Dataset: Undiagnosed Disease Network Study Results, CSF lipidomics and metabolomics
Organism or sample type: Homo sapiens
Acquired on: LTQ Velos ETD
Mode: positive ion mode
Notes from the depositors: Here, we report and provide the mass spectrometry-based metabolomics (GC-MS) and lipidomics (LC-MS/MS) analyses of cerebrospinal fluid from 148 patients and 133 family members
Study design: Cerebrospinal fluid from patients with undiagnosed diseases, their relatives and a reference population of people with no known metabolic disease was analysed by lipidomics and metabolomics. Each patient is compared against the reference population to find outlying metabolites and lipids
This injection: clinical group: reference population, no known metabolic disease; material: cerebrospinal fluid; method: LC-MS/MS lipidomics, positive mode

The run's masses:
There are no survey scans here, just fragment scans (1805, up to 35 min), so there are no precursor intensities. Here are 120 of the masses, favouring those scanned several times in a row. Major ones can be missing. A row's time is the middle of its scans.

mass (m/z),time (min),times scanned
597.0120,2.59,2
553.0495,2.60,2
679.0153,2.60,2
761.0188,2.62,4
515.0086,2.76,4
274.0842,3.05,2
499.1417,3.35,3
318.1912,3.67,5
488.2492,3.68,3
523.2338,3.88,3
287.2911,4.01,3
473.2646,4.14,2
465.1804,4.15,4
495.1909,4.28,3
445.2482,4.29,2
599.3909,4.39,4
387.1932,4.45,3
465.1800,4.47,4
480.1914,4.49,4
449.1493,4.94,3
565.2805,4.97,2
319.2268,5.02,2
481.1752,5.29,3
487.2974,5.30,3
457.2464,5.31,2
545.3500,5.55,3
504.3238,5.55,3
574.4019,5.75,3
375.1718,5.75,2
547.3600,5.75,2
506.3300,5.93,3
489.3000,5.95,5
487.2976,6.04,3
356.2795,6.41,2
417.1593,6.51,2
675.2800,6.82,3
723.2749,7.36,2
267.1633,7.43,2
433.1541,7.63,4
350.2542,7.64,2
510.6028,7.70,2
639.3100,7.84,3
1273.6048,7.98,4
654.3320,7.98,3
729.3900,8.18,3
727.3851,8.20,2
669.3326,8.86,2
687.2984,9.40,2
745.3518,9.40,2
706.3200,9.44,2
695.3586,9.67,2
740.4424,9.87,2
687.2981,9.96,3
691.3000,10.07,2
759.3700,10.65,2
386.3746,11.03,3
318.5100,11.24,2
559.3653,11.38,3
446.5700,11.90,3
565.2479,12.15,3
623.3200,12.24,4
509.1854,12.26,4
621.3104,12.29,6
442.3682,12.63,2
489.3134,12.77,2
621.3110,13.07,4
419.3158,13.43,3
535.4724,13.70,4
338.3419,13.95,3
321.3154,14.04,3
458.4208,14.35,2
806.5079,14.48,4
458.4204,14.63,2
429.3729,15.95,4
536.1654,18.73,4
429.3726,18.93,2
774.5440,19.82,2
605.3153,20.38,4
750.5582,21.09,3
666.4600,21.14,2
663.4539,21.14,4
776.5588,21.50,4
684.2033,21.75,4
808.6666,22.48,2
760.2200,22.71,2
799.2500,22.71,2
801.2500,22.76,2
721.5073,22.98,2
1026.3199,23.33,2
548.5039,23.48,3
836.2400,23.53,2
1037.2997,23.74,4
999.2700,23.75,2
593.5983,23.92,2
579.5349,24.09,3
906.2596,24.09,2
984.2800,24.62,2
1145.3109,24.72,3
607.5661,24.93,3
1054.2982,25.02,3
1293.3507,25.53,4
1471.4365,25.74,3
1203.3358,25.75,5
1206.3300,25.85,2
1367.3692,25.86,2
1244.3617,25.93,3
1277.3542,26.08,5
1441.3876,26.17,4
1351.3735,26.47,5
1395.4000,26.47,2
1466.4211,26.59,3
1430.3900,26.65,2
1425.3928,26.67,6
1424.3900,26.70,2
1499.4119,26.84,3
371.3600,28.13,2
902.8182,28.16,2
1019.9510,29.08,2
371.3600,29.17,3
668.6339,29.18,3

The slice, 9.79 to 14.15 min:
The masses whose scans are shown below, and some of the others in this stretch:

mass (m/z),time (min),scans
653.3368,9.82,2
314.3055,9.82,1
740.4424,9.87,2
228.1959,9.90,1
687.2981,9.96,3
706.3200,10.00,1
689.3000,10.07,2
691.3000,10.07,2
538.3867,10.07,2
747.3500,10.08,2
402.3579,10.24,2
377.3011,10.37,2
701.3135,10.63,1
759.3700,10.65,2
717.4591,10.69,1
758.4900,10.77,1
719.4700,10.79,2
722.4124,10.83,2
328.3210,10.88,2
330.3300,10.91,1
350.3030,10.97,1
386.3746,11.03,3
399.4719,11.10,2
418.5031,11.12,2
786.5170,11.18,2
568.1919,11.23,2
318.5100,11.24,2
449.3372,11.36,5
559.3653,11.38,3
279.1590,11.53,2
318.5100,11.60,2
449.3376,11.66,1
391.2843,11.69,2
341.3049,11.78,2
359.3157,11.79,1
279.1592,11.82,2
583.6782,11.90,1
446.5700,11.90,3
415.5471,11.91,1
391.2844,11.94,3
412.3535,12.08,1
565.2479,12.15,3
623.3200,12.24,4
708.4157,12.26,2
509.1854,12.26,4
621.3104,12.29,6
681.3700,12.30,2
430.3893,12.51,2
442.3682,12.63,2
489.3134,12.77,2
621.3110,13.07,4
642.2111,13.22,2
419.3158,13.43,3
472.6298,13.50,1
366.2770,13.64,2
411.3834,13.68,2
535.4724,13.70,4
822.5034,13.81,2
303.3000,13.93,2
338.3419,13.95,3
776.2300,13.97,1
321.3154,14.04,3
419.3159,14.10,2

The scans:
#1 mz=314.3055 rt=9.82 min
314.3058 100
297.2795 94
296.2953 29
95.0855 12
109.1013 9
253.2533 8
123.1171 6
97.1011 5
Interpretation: [M+H]+ of Heptadecanoyl Ethanolamide (C19H39NO2); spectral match. CCCCCCCCCCCCCCCCC(=O)NCCO The spectrum does not place double bonds or branches. (Organic nitrogen compounds / Organonitrogen compounds).
Peaks:
- m/z 95.0855 C7H11+
- m/z 97.1011 C7H13+
- m/z 109.1013 C8H13+
- m/z 123.1171 C9H15+
- m/z 253.2533 C17H33O+ loss of C2H7NO
- m/z 296.2953 C19H38NO+ loss of H2O
- m/z 297.2795 C19H37O2+ loss of NH3
- m/z 314.3058 C19H40NO2+ precursor

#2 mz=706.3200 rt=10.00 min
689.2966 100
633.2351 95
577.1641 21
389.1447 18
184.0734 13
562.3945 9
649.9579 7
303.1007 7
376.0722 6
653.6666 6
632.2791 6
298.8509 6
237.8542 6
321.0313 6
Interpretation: Formula only (level 4): ion C40H46F2NO8+; adduct uncertain.
Peaks:
- m/z 577.1641 C32H27F2O8+ loss of C8H19N
- m/z 633.2351 C36H35F2O8+ loss of C4H11N
- m/z 689.2966 C40H43F2O8+ loss of NH3

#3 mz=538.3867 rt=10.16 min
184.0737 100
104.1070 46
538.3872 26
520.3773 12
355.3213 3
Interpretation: Level 3: LPC 19:0 | C27H56NO7P | [M+H]+.
Peaks:
- m/z 104.1070 C5H14NO+
- m/z 184.0737 C5H15NO4P+
- m/z 520.3773 C27H55NO6P+ loss of H2O
- m/z 538.3872 C27H57NO7P+ precursor

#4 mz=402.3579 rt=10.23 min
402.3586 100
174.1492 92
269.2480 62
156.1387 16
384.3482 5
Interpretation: Likely formula C23H47NO4 ([M+H]+, ion C23H48NO4+).
Peaks:
- m/z 156.1387 C9H18NO+
- m/z 174.1492 C9H20NO2+
- m/z 269.2480 C17H33O2+ loss of C6H15NO2
- m/z 384.3482 C23H46NO3+ loss of H2O
- m/z 402.3586 C23H48NO4+ precursor

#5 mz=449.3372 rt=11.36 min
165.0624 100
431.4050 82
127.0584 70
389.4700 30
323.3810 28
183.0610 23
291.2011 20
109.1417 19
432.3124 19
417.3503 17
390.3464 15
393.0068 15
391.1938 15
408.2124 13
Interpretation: Tentative composition C26H45N2O4+. This scan alone may not settle the call.

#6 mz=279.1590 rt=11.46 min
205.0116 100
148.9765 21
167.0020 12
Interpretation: Ion formula C16H23O4+; adduct and structure open. This scan alone may not settle the call. Much of the strong signal is not assigned to this ion.

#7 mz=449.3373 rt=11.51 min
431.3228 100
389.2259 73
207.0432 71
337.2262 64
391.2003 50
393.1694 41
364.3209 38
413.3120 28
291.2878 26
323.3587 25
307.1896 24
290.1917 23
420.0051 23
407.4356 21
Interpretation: Tentative composition C26H45N2O4+.

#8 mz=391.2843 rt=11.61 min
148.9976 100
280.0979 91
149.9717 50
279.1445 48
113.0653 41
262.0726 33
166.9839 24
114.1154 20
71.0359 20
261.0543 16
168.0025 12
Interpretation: Tentative composition C24H39O4+. This scan alone may not settle the call. Much of the strong signal is not assigned to this ion.

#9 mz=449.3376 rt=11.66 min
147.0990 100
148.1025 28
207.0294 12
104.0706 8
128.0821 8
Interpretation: Tentative composition C26H45N2O4+. This scan alone may not settle the call. Much of the strong signal is not assigned to this ion.

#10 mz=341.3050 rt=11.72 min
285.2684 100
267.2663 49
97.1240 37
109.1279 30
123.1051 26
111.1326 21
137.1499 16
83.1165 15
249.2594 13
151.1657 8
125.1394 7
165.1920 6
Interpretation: Tentative composition C21H41O3+. Much of the strong signal is not assigned to this ion.

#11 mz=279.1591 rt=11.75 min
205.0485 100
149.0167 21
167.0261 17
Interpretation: Tentative composition C16H23O4+. Much of the strong signal is not assigned to this ion.

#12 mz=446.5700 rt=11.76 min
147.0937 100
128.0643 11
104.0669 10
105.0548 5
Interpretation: Reads as siloxane background ion. This scan alone may not settle the call.

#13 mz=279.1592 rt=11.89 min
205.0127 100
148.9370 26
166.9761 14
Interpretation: Tentative composition C16H23O4+. Much of the strong signal is not assigned to this ion.

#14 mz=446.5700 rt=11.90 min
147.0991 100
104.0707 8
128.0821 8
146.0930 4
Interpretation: Reads as siloxane background ion. This scan alone may not settle the call.

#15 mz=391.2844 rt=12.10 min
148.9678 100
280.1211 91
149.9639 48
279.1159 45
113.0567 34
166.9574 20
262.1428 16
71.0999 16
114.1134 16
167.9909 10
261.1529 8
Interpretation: Tentative composition C24H39O4+. This scan alone may not settle the call. Much of the strong signal is not assigned to this ion.

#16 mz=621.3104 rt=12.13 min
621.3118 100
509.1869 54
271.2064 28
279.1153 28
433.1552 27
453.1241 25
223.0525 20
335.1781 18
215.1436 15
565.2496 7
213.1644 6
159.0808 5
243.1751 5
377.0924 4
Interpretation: Likely formula C33H50O7P2 ([M+H]+, ion C33H51O7P2+). Class: Benzene and substituted derivatives.
Peaks:
- m/z 159.0808 C11H11O+
- m/z 213.1644 C16H21+
- m/z 215.1436 C15H19O+
- m/z 223.0525 C11H12O3P+
- m/z 243.1751 C17H23O+
- m/z 271.2064 C19H27O+
- m/z 377.0924 C15H23O7P2+
- m/z 433.1552 C19H31O7P2+ loss of C14H20
- m/z 453.1241 C21H27O7P2+ loss of C12H24
- m/z 509.1869 C25H35O7P2+ loss of C8H16
- m/z 565.2496 C29H43O7P2+ loss of C4H8
- m/z 621.3118 C33H51O7P2+ precursor

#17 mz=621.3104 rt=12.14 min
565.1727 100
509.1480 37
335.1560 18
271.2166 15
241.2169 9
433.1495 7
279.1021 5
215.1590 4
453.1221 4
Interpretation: Ion formula C33H51O7P2+; adduct and structure open. This scan alone may not settle the call. Much of the strong signal is not assigned to this ion.

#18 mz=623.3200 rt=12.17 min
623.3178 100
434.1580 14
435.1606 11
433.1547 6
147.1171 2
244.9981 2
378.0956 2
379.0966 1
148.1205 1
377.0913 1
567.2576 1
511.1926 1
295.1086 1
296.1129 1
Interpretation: Tentative composition C33H51O7P2+. The selected precursor is its M+2 isotope peak.

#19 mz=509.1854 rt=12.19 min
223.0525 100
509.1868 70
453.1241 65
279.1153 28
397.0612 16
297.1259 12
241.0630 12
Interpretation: Reads as metal adduct ion.

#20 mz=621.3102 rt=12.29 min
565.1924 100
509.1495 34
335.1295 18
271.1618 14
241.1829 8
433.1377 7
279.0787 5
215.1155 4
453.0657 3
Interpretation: Ion formula C33H51O7P2+; adduct and structure open. This scan alone may not settle the call. Much of the strong signal is not assigned to this ion.

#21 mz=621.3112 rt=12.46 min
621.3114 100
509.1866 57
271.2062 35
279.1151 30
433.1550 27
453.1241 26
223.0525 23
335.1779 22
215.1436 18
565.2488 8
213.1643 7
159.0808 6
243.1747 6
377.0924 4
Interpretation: Likely formula C33H50O7P2 ([M+H]+, ion C33H51O7P2+).
Peaks:
- m/z 159.0808 C11H11O+
- m/z 213.1643 C16H21+
- m/z 215.1436 C15H19O+
- m/z 223.0525 C11H12O3P+
- m/z 243.1747 C17H23O+
- m/z 271.2062 C19H27O+
- m/z 377.0924 C15H23O7P2+
- m/z 433.1550 C19H31O7P2+ loss of C14H20
- m/z 453.1241 C21H27O7P2+ loss of C12H24
- m/z 509.1866 C25H35O7P2+ loss of C8H16
- m/z 565.2488 C29H43O7P2+ loss of C4H8
- m/z 621.3114 C33H51O7P2+ precursor

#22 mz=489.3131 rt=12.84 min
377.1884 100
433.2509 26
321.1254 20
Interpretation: Likely formula C29H45O4P ([M+H]+, ion C29H46O4P+).
Peaks:
- m/z 321.1254 C17H22O4P+ loss of C12H24
- m/z 377.1884 C21H30O4P+ loss of C8H16
- m/z 433.2509 C25H38O4P+ loss of C4H8
Chance of each structure for C29H45O4P [M+H]+:
- 37% bis(2,4-ditert-butylphenyl) methyl phosphate, COP(=O)(Oc1ccc(C(C)(C)C)cc1C(C)(C)C)Oc1ccc(C(C)(C)C)cc1C(C)(C)C
- 63% none of these

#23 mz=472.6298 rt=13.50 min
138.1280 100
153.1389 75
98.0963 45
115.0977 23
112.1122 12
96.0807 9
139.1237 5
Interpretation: Fragments with one fitting formula: 153.1389 C9H17N2+, 139.1237 C8H15N2+, 138.1280 C9H16N+, 112.1122 C7H14N+, 98.0963 C6H12N+, 96.0807 C6H10N+.

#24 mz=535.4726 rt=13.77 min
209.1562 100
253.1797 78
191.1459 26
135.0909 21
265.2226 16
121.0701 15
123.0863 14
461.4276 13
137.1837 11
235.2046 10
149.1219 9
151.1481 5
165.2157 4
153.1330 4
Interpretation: Ion formula C34H63O4+; adduct and structure open. This scan alone may not settle the call.

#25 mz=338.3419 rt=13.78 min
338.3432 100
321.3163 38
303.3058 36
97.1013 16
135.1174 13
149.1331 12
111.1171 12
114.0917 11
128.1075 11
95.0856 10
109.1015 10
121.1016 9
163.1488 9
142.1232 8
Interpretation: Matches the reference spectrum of FA 22:1 amide: C22H43NO, ion [M+H]+. The chain is known only by its carbons and double bonds.
Peaks:
- m/z 97.1013 C7H13+
- m/z 109.1015 C8H13+
- m/z 111.1171 C8H15+
- m/z 114.0917 C6H12NO+
- m/z 121.1016 C9H13+
- m/z 128.1075 C7H14NO+
- m/z 135.1174 C10H15+
- m/z 142.1232 C8H16NO+ loss of C14H28
- m/z 149.1331 C11H17+
- m/z 163.1488 C12H19+
- m/z 303.3058 C22H39+ loss of H2O + NH3
- m/z 321.3163 C22H41O+ loss of NH3
- m/z 338.3432 C22H44NO+ precursor

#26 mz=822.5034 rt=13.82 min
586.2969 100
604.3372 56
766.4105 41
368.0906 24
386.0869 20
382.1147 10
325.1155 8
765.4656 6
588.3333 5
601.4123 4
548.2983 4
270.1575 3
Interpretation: Likely formula C48H69N3O7 ([M+Na]+, ion C48H69N3NaO7+). This scan alone may not settle the call.
Peaks:
- m/z 325.1155 C16H18N2NaO4+
- m/z 586.2969 C34H40N3O6+
- m/z 765.4656 C47H66NaO7+ loss of CH3N3
Chance of each structure for C48H69N3O7 [M+Na]+:
- 5% CC(C)(C)c1cc(Cn2c(=O)n(Cc3cc(C(C)(C)C)c(O)c(C(C)(C)C)c3)c(=O)n(Cc3cc(C(C)(C)C)c(O)c(C(C)(C)CO)c3)c2=O)cc(C(C)(C)C)c1O (in silico)
- 3% CC(C)(C)c1cc(Cn2c(=O)n(Cc3cc(C(C)(C)C)c(O)c(C(C)(C)C)c3)c(=O)n(C(O)c3cc(C(C)(C)C)c(O)c(C(C)(C)C)c3)c2=O)cc(C(C)(C)C)c1O (in silico)
- 3% CC(C)(C)c1cc(Cn2c(=O)n(Cc3cc(C(C)(C)C)c(O)c(C(C)(C)C)c3)c(=O)n(Cc3cc(C(C)(C)C)c(O)c(C(C)(C)C)c3O)c2=O)cc(C(C)(C)C)c1O (in silico)
- 89% none of these

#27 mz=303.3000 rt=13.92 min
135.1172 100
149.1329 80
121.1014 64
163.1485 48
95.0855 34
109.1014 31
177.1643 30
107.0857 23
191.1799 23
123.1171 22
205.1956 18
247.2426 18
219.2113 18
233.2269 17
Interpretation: Fragments with one fitting formula: 95.0855 C7H11+. Ranked ion formulas (unconfirmed): C17H39N2O2+ 0.11.

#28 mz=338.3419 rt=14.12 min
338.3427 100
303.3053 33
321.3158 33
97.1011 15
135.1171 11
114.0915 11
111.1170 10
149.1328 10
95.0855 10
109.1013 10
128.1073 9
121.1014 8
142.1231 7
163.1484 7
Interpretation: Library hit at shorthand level: FA 22:1 amide | C22H43NO | [M+H]+. Compound class: fatty acid amide.
Peaks:
- m/z 97.1011 C7H13+
- m/z 109.1013 C8H13+
- m/z 111.1170 C8H15+
- m/z 114.0915 C6H12NO+
- m/z 121.1014 C9H13+
- m/z 128.1073 C7H14NO+
- m/z 135.1171 C10H15+
- m/z 142.1231 C8H16NO+ loss of C14H28
- m/z 149.1328 C11H17+
- m/z 163.1484 C12H19+
- m/z 303.3053 C22H39+ loss of H2O + NH3
- m/z 321.3158 C22H41O+ loss of NH3
- m/z 338.3427 C22H44NO+ precursor

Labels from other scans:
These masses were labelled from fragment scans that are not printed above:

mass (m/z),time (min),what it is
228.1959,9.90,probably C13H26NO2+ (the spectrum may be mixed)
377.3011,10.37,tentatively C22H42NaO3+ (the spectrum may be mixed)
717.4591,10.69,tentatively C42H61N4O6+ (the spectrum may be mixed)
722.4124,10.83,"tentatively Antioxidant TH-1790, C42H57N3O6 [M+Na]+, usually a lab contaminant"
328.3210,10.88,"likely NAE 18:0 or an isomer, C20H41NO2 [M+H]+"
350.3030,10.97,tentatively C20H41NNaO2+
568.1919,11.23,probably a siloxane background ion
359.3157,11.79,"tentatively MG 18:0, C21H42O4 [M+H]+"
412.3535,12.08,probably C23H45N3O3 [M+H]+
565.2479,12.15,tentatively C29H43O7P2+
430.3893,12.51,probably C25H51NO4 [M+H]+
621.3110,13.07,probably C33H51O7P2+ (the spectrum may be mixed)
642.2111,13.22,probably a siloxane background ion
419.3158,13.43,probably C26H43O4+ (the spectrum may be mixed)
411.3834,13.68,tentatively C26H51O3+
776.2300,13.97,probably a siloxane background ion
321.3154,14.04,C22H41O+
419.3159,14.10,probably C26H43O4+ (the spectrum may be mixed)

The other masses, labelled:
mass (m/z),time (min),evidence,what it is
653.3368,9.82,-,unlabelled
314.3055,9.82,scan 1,"putatively Heptadecanoyl Ethanolamide or an isomer, C19H39NO2 [M+H]+"
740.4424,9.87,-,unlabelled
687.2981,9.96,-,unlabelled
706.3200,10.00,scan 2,C40H46F2NO8+
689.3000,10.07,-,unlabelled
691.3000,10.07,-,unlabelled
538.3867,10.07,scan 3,"LPC 19:0, C27H56NO7P [M+H]+"
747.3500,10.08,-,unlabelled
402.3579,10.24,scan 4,probably C23H47NO4 [M+H]+
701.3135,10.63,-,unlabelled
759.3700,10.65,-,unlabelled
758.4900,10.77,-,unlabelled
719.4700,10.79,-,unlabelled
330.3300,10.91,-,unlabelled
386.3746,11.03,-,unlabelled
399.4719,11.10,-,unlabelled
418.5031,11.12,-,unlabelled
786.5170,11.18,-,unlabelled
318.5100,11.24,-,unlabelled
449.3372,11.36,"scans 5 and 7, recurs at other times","tentatively C26H45N2O4+ (perhaps background, or a peak's tail)"
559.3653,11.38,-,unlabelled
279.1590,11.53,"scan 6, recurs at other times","probably C16H23O4+ (the spectrum may be mixed) (perhaps background, or a peak's tail)"
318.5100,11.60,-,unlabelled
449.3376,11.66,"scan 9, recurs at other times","tentatively C26H45N2O4+ (the spectrum may be mixed) (perhaps background, or a peak's tail)"
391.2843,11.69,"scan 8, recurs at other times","tentatively C24H39O4+ (the spectrum may be mixed) (perhaps background, or a peak's tail)"
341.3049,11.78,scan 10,tentatively C21H41O3+ (the spectrum may be mixed)
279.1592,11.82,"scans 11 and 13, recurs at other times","tentatively C16H23O4+ (the spectrum may be mixed) (perhaps background, or a peak's tail)"
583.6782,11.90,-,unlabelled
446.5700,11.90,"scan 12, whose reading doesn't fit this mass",unlabelled
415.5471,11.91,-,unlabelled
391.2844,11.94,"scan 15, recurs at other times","tentatively C24H39O4+ (the spectrum may be mixed) (perhaps background, or a peak's tail)"
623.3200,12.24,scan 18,perhaps an isotope peak of C33H51O7P2+
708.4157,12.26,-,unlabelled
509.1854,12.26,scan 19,probably a metal adduct ion
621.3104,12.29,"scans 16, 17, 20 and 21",probably C33H50O7P2 [M+H]+
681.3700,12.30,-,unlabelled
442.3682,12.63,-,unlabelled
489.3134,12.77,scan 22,probably C29H45O4P [M+H]+
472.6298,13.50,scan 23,unlabelled
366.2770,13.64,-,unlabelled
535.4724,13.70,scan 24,probably C34H63O4+
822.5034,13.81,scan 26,probably C48H69N3O7 [M+Na]+
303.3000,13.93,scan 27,unlabelled
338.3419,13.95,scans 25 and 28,"putatively FA 22:1 amide, C22H43NO [M+H]+, usually a lab contaminant"